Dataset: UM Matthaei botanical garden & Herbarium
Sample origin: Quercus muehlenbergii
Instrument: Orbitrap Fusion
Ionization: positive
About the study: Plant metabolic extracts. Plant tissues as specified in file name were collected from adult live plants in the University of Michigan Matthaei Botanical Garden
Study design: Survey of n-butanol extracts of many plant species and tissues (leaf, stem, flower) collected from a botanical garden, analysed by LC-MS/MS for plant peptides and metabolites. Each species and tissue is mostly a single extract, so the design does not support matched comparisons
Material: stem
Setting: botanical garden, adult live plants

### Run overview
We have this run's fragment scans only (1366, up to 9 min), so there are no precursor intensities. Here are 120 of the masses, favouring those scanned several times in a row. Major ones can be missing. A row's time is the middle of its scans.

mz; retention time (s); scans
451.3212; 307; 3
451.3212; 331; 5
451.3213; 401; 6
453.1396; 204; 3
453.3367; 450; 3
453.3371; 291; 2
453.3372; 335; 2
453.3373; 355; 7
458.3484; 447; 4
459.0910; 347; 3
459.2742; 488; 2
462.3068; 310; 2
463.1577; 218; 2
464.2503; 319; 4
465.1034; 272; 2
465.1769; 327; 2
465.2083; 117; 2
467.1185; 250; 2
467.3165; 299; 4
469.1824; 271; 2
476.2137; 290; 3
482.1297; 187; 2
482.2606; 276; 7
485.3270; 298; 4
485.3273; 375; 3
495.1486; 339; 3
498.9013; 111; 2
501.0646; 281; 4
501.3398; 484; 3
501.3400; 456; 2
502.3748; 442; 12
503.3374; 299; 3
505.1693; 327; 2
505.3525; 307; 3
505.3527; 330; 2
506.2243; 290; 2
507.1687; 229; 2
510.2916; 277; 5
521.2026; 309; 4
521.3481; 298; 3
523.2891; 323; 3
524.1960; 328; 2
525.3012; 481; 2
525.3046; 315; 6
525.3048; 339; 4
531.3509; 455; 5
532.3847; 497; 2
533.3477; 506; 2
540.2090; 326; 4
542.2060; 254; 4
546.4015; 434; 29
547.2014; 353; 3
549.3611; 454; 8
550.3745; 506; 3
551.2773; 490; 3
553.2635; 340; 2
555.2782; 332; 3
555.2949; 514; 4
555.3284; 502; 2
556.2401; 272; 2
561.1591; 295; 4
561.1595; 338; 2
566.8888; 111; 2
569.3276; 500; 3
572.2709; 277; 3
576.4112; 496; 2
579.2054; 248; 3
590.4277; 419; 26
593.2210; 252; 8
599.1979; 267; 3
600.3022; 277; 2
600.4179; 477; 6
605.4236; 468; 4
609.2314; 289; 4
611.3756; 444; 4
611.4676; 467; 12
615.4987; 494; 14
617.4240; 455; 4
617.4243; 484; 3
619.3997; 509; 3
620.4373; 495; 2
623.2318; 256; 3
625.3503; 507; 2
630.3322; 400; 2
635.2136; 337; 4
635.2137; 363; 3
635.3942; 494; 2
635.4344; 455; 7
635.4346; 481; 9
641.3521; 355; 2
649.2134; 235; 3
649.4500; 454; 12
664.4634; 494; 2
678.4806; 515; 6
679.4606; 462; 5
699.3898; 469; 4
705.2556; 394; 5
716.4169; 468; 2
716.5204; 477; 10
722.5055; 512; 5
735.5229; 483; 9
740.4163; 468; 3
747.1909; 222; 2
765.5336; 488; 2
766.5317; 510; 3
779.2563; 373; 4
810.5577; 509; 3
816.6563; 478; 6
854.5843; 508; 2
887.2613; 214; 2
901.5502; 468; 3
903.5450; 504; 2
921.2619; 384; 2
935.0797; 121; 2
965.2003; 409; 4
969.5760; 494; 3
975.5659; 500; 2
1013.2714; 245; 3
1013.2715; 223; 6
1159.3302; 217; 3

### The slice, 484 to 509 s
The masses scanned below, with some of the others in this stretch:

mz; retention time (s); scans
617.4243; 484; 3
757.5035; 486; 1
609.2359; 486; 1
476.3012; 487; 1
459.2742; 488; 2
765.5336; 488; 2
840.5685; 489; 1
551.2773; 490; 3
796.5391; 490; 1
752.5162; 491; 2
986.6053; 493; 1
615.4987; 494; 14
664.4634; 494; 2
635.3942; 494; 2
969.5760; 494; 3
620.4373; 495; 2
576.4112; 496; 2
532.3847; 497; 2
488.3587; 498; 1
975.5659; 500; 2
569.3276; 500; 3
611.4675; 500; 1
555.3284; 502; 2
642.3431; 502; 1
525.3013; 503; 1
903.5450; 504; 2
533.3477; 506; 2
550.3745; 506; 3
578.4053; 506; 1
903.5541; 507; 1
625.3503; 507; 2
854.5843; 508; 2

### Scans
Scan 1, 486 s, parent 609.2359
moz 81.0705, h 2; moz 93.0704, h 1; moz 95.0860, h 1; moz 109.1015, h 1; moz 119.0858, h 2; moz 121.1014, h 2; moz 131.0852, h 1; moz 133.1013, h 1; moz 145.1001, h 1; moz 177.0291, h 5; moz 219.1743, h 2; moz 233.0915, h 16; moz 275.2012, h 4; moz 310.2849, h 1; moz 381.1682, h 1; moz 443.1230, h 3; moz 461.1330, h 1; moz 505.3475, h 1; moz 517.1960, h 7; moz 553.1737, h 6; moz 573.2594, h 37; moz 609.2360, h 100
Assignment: Losses from the precursor: HCl to 573.2594, C4H8 to 553.1737. Fragments with one fitting formula: 121.1014 C9H13+, 119.0858 C9H11+, 81.0705 C6H9+.

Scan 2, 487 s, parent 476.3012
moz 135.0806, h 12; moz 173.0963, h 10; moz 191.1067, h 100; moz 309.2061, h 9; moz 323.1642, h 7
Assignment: [M+NH4]+ of C27H38O6, probably CCCCOCCOCC(O)COc1ccc(C(C)(C)c2ccc(OCC3CO3)cc2)cc1. Estimated probability 0.78.
Peak assignments:
- 309.2061 C18H29O4+ (piece *C(C)(C)c1ccc(OCC(O)COCCOCCCC)cc1)
- 191.1067 C12H15O2+ (piece *C(C)(C)c1ccc(OCC2CO2)cc1)
- 173.0963 C12H13O+
- 135.0806 C9H11O+
Possible structures for C27H38O6 [M+NH4]+ (probability):
- 78% CCCCOCCOCC(O)COc1ccc(C(C)(C)c2ccc(OCC3CO3)cc2)cc1
- 22% not listed

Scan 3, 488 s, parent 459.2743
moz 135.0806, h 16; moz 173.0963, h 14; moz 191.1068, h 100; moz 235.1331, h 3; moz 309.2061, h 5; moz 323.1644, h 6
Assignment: Elutes with scan 2, and the two masses fit one molecule, C27H38O6, as [M+NH4]+ there and [M+H]+ here. [M+H]+ of C27H38O6, probably CCCCOCCOCC(O)COc1ccc(C(C)(C)c2ccc(OCC3CO3)cc2)cc1. Estimated probability 0.70.
Peak assignments:
- 309.2061 C18H29O4+ (piece *C(C)(C)c1ccc(OCC(O)COCCOCCCC)cc1)
- 191.1068 C12H15O2+ (piece *C(C)(C)c1ccc(OCC2CO2)cc1)
- 173.0963 C12H13O+
- 135.0806 C9H11O+
Possible structures for C27H38O6 [M+H]+ (probability):
- 70% CCCCOCCOCC(O)COc1ccc(C(C)(C)c2ccc(OCC3CO3)cc2)cc1
- 30% not listed

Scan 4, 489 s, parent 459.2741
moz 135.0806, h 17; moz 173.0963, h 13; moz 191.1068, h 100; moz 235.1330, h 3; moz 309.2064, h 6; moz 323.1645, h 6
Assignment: Comes out with scan 2, and the two masses fit one molecule, C27H38O6, as [M+NH4]+ there and [M+H]+ here. [M+H]+ of C27H38O6, probably CCCCOCCOCC(O)COc1ccc(C(C)(C)c2ccc(OCC3CO3)cc2)cc1. Estimated probability 0.70. Likely class: Benzene and substituted derivatives.
Peak assignments:
- 309.2064 C18H29O4+ (piece *C(C)(C)c1ccc(OCC(O)COCCOCCCC)cc1)
- 191.1068 C12H15O2+ (piece *C(C)(C)c1ccc(OCC2CO2)cc1)
- 173.0963 C12H13O+
- 135.0806 C9H11O+
Possible structures for C27H38O6 [M+H]+ (probability):
- 70% CCCCOCCOCC(O)COc1ccc(C(C)(C)c2ccc(OCC3CO3)cc2)cc1
- 30% not listed

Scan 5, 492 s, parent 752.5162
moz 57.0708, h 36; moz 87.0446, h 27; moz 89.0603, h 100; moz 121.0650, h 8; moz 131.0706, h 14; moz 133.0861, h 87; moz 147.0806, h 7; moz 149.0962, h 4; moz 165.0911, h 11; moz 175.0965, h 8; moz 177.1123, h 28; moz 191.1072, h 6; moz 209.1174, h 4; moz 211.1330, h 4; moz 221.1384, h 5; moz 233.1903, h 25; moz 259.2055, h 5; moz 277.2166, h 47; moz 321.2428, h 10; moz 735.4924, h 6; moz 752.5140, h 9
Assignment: [M+NH4]+ of C38H70O13, probably CC(C)(C)CC(C)(C)c1ccc(OCCOCCOCCOCCOCCOCCOCCOCCOCCOCCOCCOCCO)cc1. Estimated probability 0.73.
Peak assignments:
- 752.5140 precursor
- 735.4924 C38H71O13+ (NH3 lost)
- 321.2428 C20H33O3+ (piece *CCOCCOCCOc1ccc(C(C)(C)CC(C)(C)C)cc1)
- 277.2166 C18H29O2+ (piece *CCOCCOc1ccc(C(C)(C)CC(C)(C)C)cc1)
- 259.2055 C18H27O+
- 233.1903 C16H25O+ (piece *CCOc1ccc(C(C)(C)CC(C)(C)C)cc1)
- 221.1384 C10H21O5+ (piece *CCOCCOCCOCCOCCO)
- 211.1330 C12H19O3+
- 209.1174 C12H17O3+
- 191.1072 C12H15O2+
- 177.1123 C8H17O4+ (piece *CCOCCOCCOCCO)
- 175.0965 C8H15O4+
- 165.0911 C10H13O2+
- 149.0962 C10H13O+
- 147.0806 C10H11O+
- 133.0861 C6H13O3+ (piece *CCOCCOCCO)
- 131.0706 C6H11O3+
- 121.0650 C8H9O+
- 89.0603 C4H9O2+ (piece *CCOCCO)
- 87.0446 C4H7O2+
- 57.0708 C4H9+ (piece *C(C)(C)C)
Possible structures for C38H70O13 [M+NH4]+ (probability):
- 73% CC(C)(C)CC(C)(C)c1ccc(OCCOCCOCCOCCOCCOCCOCCOCCOCCOCCOCCOCCO)cc1
- 4% CCCCCCCCc1ccc(OCCOCCOCCOCCOCCOCCOCCOCCOCCOCCOCCOCCO)cc1
- 23% not listed

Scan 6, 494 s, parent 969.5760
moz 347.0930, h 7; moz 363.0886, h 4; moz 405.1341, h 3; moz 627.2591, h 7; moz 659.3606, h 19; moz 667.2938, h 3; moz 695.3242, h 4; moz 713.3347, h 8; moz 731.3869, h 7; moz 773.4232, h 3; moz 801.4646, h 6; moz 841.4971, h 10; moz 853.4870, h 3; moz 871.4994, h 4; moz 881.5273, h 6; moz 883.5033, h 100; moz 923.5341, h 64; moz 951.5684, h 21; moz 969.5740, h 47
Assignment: Losses from the precursor: H2O to 951.5684, C2H6O to 923.5341.

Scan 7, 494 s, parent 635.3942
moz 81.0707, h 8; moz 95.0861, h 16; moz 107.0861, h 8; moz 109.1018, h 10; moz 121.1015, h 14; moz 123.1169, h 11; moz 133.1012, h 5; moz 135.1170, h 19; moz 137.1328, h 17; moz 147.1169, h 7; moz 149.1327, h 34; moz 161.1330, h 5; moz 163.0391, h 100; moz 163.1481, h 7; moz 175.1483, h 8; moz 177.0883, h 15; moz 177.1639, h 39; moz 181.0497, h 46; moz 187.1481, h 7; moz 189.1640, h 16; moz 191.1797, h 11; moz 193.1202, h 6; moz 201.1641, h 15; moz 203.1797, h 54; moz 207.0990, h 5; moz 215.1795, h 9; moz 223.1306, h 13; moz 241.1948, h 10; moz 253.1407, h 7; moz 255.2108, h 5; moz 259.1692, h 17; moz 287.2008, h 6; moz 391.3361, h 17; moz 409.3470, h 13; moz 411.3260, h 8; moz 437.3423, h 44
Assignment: Tentatively CC1(C)CCC2(C(=O)O)CCC3(C)C(=CCC4C5(C)CC(O)C(OC(=O)C=Cc6ccc(O)c(O)c6)C(C)(C)C5CCC43C)C2C1 or a related isomer (C39H54O7, [M+H]+). Estimated probability 0.50. Likely class: Prenol lipids.
Peak assignments:
- 437.3423 C30H45O2+
- 411.3260 C28H43O2+
- 409.3470 C29H45O+
- 391.3361 C29H43+
- 287.2008 C19H27O2+
- 259.1692 C17H23O2+
- 255.2108 C19H27+
- 241.1948 C18H25+
- 215.1795 C16H23+
- 203.1797 C15H23+
- 201.1641 C15H21+
- 191.1797 C14H23+
- 189.1640 C14H21+
- 187.1481 C14H19+
- 181.0497 C9H9O4+
- 177.1639 C13H21+
- 175.1483 C13H19+
- 163.1481 C12H19+
- 163.0391 C9H7O3+
- 161.1330 C12H17+
- 149.1327 C11H17+
- 147.1169 C11H15+
- 137.1328 C10H17+
- 135.1170 C10H15+
- 133.1012 C10H13+
- 123.1169 C9H15+
- 121.1015 C9H13+
- 109.1018 C8H13+
- 107.0861 C8H11+
- 95.0861 C7H11+
- 81.0707 C6H9+

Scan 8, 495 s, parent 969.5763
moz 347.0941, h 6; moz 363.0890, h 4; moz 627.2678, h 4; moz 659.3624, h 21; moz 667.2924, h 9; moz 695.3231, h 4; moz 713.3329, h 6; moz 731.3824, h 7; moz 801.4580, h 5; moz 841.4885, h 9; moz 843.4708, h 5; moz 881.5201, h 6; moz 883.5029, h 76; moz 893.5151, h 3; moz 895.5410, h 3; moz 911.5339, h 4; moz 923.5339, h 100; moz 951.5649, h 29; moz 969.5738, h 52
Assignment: Losses from the precursor: H2O to 951.5649, C2H6O to 923.5339.

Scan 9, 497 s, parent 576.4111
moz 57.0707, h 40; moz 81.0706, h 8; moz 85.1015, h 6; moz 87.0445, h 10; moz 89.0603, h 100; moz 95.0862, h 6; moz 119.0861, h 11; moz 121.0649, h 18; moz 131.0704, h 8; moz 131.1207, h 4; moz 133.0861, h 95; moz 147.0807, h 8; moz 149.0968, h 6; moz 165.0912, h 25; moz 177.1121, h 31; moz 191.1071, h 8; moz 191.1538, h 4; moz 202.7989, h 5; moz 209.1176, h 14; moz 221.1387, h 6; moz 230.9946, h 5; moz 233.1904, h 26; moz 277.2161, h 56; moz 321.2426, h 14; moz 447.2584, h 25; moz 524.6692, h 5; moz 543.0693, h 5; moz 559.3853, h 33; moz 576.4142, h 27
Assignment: [M+NH4]+ of C30H54O9; best candidate, uncertain: Anapoe-X-114, CC(C)(C)CC(C)(C)c1ccc(OCCOCCOCCOCCOCCOCCOCCOCCO)cc1. Estimated probability 0.53.
Peak assignments:
- 576.4142 precursor
- 559.3853 C30H55O9+ (NH3 lost)
- 447.2584 C22H39O9+
- 277.2161 C18H29O2+
- 233.1904 C16H25O+
- 221.1387 C10H21O5+
- 209.1176 C12H17O3+
- 191.1071 C12H15O2+
- 177.1121 C8H17O4+
- 165.0912 C10H13O2+
- 149.0968 C10H13O+
- 147.0807 C10H11O+
- 133.0861 C6H13O3+
- 131.0704 C6H11O3+
- 121.0649 C8H9O+
- 119.0861 C9H11+
- 95.0862 C7H11+
- 89.0603 C4H9O2+
- 87.0445 C4H7O2+
- 85.1015 C6H13+
- 81.0706 C6H9+
- 57.0707 C4H9+
Possible structures for C30H54O9 [M+NH4]+ (probability):
- 53% Anapoe-X-114, CC(C)(C)CC(C)(C)c1ccc(OCCOCCOCCOCCOCCOCCOCCOCCO)cc1
- 11% CCCCCCCCc1ccc(OCCOCCOCCOCCOCCOCCOCCOCCO)cc1
- 36% not listed

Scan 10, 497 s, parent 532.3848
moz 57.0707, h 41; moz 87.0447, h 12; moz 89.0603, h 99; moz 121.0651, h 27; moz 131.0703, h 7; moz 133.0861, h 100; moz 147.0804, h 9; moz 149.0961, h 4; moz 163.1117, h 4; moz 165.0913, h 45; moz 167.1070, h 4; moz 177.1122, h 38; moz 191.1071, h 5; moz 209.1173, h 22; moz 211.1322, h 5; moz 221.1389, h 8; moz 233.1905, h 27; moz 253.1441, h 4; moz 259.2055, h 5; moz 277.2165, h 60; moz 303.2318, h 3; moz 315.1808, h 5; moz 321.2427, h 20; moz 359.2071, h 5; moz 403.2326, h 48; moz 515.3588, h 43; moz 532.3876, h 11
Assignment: [M+NH4]+ of C28H50O8, probably CC(C)(C)CC(C)(C)c1ccc(OCCOCCOCCOCCOCCOCCOCCO)cc1. Estimated probability 0.79. Likely class: Benzene and substituted derivatives.
Peak assignments:
- 532.3876 precursor
- 515.3588 C28H51O8+ (NH3 lost)
- 403.2326 C20H35O8+ (piece *c1ccc(OCCOCCOCCOCCOCCOCCOCCO)cc1)
- 359.2071 C18H31O7+
- 315.1808 C16H27O6+
- 277.2165 C18H29O2+ (piece *CCOCCOc1ccc(C(C)(C)CC(C)(C)C)cc1)
- 259.2055 C18H27O+
- 253.1441 C14H21O4+
- 233.1905 C16H25O+ (piece *CCOc1ccc(C(C)(C)CC(C)(C)C)cc1)
- 211.1322 C12H19O3+
- 209.1173 C12H17O3+
- 191.1071 C12H15O2+
- 167.1070 C10H15O2+
- 165.0913 C10H13O2+
- 163.1117 C11H15O+
- 147.0804 C10H11O+
- 131.0703 C6H11O3+
- 121.0651 C8H9O+
- 87.0447 C4H7O2+
- 57.0707 C4H9+ (piece *C(C)(C)C)
Possible structures for C28H50O8 [M+NH4]+ (probability):
- 79% CC(C)(C)CC(C)(C)c1ccc(OCCOCCOCCOCCOCCOCCOCCO)cc1
- 21% not listed

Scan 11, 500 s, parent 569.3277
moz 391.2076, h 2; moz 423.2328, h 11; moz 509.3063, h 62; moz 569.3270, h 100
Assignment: Losses from the precursor: C2H4O2 to 509.3063. Formula candidates: C25H49N2O12+ 0.23; C37H45O5+ 0.12.

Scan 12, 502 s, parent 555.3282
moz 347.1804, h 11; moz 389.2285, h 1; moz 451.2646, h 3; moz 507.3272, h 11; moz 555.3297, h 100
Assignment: Composition C31H48NaO7+; not identified further. This ion alone may not settle the call.

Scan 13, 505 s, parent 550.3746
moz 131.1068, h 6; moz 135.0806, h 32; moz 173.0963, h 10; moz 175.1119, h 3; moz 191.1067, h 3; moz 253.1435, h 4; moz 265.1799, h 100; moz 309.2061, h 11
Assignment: [M+NH4]+ of C31H48O7; best candidate, uncertain: CCCCOCCOCC(O)COc1ccc(C(C)(C)c2ccc(OCC(O)COCCCC)cc2)cc1. Estimated probability 0.65.
Peak assignments:
- 309.2061 C18H29O4+
- 265.1799 C16H25O3+
- 173.0963 C12H13O+
- 135.0806 C9H11O+
- 131.1068 C7H15O2+
Possible structures for C31H48O7 [M+NH4]+ (probability):
- 65% CCCCOCCOCC(O)COc1ccc(C(C)(C)c2ccc(OCC(O)COCCCC)cc2)cc1
- 3% CC(C)COCCOCC(O)COc1ccc(C(C)(C)c2ccc(OCC(O)COCC(C)C)cc2)cc1 (in silico)
- 32% not listed

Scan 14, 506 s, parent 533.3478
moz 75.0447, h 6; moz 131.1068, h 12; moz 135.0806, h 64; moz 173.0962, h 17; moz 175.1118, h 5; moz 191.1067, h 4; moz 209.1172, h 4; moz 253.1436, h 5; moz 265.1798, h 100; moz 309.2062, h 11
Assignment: Elutes with scan 13, and together they fit one molecule, C31H48O7, as [M+NH4]+ there and [M+H]+ here. [M+H]+ of C31H48O7, probably CCCCOCCOCC(O)COc1ccc(C(C)(C)c2ccc(OCC(O)COCCCC)cc2)cc1. Estimated probability 0.74. Likely class: Benzene and substituted derivatives.
Peak assignments:
- 309.2062 C18H29O4+ (piece *C(C)(C)c1ccc(OCC(O)COCCOCCCC)cc1)
- 265.1798 C16H25O3+ (piece *C(C)(C)c1ccc(OCC(O)COCCCC)cc1)
- 253.1436 C14H21O4+
- 175.1118 C12H15O+
- 173.0962 C12H13O+
- 135.0806 C9H11O+
- 131.1068 C7H15O2+
- 75.0447 C3H7O2+
Possible structures for C31H48O7 [M+H]+ (probability):
- 74% CCCCOCCOCC(O)COc1ccc(C(C)(C)c2ccc(OCC(O)COCCCC)cc2)cc1
- 26% not listed

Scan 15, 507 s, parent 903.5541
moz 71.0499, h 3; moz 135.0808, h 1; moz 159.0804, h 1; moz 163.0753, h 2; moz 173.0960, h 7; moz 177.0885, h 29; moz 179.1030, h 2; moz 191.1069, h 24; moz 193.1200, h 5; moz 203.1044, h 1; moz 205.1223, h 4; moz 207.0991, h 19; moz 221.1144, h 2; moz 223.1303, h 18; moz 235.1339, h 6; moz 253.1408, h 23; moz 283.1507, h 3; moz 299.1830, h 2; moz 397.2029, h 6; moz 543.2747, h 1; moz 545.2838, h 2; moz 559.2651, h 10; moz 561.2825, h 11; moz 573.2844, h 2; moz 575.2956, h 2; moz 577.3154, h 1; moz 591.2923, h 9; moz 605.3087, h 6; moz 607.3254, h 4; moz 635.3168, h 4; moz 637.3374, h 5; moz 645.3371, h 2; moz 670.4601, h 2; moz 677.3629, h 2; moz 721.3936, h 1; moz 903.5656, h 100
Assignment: Fragments with one fitting formula: 135.0808 C9H11O+, 71.0499 C4H7O+.

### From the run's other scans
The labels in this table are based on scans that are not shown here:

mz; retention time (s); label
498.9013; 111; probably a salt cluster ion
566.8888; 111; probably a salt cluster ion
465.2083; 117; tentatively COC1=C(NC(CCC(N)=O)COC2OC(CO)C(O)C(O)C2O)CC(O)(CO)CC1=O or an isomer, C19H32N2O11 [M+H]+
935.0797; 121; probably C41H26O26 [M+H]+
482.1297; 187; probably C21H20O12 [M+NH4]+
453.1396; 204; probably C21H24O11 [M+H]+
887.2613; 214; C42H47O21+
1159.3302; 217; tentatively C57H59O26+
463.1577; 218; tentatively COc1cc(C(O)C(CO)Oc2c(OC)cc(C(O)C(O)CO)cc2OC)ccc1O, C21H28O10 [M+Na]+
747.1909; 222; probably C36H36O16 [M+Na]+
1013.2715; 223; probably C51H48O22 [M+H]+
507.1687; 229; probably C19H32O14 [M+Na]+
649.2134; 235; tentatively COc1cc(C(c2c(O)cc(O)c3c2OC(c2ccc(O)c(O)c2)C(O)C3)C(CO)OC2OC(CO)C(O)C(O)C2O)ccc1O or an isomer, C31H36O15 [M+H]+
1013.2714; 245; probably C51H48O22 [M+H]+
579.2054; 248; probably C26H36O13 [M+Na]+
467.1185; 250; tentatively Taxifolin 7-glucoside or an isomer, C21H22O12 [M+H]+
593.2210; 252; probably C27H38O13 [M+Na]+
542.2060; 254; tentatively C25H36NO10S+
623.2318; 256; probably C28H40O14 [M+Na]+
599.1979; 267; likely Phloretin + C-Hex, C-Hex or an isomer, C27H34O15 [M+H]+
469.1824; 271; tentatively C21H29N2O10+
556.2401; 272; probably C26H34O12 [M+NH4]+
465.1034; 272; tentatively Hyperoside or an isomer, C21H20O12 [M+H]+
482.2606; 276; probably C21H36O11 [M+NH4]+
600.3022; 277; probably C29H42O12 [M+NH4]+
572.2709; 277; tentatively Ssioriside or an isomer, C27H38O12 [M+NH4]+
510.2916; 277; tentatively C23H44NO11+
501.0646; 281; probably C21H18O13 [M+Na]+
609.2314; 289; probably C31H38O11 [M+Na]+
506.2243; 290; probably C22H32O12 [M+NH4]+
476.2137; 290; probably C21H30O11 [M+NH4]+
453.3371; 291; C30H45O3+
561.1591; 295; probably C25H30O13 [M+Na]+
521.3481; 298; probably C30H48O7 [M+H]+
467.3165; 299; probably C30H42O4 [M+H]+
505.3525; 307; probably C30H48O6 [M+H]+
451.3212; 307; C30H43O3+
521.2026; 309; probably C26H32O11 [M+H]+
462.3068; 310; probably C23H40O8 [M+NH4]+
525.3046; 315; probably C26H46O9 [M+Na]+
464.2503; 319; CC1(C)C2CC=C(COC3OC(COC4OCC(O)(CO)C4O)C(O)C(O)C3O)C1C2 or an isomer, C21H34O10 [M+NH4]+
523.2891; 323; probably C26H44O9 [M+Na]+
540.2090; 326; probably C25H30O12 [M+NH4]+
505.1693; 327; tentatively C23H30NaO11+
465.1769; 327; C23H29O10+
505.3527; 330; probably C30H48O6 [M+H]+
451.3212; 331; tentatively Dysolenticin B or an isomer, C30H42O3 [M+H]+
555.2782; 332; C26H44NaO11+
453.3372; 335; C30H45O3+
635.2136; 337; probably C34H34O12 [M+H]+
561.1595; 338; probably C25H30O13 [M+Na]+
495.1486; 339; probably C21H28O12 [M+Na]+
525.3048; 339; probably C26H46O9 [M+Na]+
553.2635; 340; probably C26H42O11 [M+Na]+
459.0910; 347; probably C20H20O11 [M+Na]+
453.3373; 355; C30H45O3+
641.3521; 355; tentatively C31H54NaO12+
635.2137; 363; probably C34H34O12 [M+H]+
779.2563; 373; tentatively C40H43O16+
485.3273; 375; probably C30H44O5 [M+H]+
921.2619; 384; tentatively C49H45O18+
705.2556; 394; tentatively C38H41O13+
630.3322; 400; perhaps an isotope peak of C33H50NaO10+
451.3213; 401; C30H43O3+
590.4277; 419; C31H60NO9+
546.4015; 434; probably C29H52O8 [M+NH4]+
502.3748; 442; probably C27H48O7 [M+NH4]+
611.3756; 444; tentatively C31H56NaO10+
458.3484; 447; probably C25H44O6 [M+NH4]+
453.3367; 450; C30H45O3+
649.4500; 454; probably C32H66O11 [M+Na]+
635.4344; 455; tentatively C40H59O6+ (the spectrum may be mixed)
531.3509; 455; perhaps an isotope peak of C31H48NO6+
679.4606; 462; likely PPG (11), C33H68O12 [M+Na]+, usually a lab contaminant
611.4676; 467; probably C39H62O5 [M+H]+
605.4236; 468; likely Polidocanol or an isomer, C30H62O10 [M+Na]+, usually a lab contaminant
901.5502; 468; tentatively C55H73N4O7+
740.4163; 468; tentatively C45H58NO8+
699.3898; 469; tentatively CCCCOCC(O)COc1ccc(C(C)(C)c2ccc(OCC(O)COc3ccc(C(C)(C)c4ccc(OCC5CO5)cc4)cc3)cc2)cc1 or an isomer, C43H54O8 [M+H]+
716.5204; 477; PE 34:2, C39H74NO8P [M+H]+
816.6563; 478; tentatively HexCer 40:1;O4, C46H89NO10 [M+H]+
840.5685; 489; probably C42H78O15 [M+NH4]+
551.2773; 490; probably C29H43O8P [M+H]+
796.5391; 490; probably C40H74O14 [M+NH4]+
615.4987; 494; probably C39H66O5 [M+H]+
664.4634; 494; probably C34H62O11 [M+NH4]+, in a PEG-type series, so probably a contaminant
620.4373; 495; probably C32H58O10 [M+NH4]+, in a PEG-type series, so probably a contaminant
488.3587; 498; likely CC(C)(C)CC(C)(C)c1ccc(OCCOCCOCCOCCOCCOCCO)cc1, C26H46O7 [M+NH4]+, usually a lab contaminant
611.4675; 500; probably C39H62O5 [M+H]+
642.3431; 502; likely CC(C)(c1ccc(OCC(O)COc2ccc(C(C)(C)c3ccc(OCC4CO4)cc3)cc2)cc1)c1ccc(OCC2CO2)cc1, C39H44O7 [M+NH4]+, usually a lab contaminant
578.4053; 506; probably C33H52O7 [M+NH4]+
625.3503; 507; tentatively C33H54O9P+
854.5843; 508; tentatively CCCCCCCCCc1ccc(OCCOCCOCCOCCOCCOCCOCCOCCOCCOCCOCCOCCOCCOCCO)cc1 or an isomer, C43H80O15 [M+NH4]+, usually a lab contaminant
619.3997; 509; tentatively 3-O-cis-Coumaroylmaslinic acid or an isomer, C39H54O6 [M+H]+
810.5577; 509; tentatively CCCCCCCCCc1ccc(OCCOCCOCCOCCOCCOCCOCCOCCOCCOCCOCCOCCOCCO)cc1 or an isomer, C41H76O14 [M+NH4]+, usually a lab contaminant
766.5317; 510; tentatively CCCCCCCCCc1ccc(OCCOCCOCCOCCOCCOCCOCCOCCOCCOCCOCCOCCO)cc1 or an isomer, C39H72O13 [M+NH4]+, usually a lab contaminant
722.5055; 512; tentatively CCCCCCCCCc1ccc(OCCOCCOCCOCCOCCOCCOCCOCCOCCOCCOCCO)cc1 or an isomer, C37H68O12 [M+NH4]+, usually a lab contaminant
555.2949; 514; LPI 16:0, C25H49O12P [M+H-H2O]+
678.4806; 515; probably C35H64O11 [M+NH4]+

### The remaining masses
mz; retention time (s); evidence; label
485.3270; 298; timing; probably [M+H-2H2O]+ of the molecule that gives 521.3481 (C30H48O7)
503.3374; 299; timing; probably [M+H-H2O]+ of the molecule that gives 521.3481 (C30H48O7)
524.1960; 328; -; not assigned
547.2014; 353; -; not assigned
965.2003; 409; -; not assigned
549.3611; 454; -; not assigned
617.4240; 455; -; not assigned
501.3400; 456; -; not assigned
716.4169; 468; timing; probably [M+NH4]+ of the molecule that gives 699.3898 (C43H54O8)
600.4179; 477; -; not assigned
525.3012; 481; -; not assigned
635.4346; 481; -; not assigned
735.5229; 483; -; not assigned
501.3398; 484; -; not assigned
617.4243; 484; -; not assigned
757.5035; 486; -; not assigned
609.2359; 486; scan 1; not assigned
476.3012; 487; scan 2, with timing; probably [M+NH4]+ of the molecule that gives 459.2742 (C27H38O6), usually a lab contaminant
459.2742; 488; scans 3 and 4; likely CCCCOCCOCC(O)COc1ccc(C(C)(C)c2ccc(OCC3CO3)cc2)cc1, C27H38O6 [M+H]+, usually a lab contaminant
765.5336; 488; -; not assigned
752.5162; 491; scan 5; likely CC(C)(C)CC(C)(C)c1ccc(OCCOCCOCCOCCOCCOCCOCCOCCOCCOCCOCCOCCO)cc1, C38H70O13 [M+NH4]+, usually a lab contaminant
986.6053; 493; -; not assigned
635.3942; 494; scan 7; tentatively CC1(C)CCC2(C(=O)O)CCC3(C)C(=CCC4C5(C)CC(O)C(OC(=O)C=Cc6ccc(O)c(O)c6)C(C)(C)C5CCC43C)C2C1 or an isomer, C39H54O7 [M+H]+
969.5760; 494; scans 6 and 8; not assigned
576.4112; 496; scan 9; tentatively Anapoe-X-114, C30H54O9 [M+NH4]+, usually a lab contaminant
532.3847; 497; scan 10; likely CC(C)(C)CC(C)(C)c1ccc(OCCOCCOCCOCCOCCOCCOCCO)cc1, C28H50O8 [M+NH4]+, usually a lab contaminant
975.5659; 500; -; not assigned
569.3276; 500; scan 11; not assigned
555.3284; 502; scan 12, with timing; probably [M+Na]+ of the molecule that gives 533.3477 (C31H48O7), usually a lab contaminant
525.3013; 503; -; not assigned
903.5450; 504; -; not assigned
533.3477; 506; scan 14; likely CCCCOCCOCC(O)COc1ccc(C(C)(C)c2ccc(OCC(O)COCCCC)cc2)cc1, C31H48O7 [M+H]+, usually a lab contaminant
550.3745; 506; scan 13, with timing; probably [M+NH4]+ of the molecule that gives 533.3477 (C31H48O7), usually a lab contaminant
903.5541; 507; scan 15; not assigned

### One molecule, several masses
- At 298 s, 3 masses probably come from one molecule, C30H48O7: 521.3481 [M+H]+, 503.3374 [M+H-H2O]+ and 485.3270 [M+H-2H2O]+.
- At 469 s, 2 masses probably come from one molecule, tentatively CCCCOCC(O)COc1ccc(C(C)(C)c2ccc(OCC(O)COc3ccc(C(C)(C)c4ccc(OCC5CO5)cc4)cc3)cc2)cc1 or an isomer (C43H54O8): 699.3898 [M+H]+ and 716.4169 [M+NH4]+.
- At 488 s, 2 masses probably come from one molecule, likely CCCCOCCOCC(O)COc1ccc(C(C)(C)c2ccc(OCC3CO3)cc2)cc1 (C27H38O6), usually a lab contaminant: 459.2742 [M+H]+ and 476.3012 [M+NH4]+.
- At 506 s, 3 masses probably come from one molecule, likely CCCCOCCOCC(O)COc1ccc(C(C)(C)c2ccc(OCC(O)COCCCC)cc2)cc1 (C31H48O7), usually a lab contaminant: 533.3477 [M+H]+, 555.3284 [M+Na]+ and 550.3745 [M+NH4]+.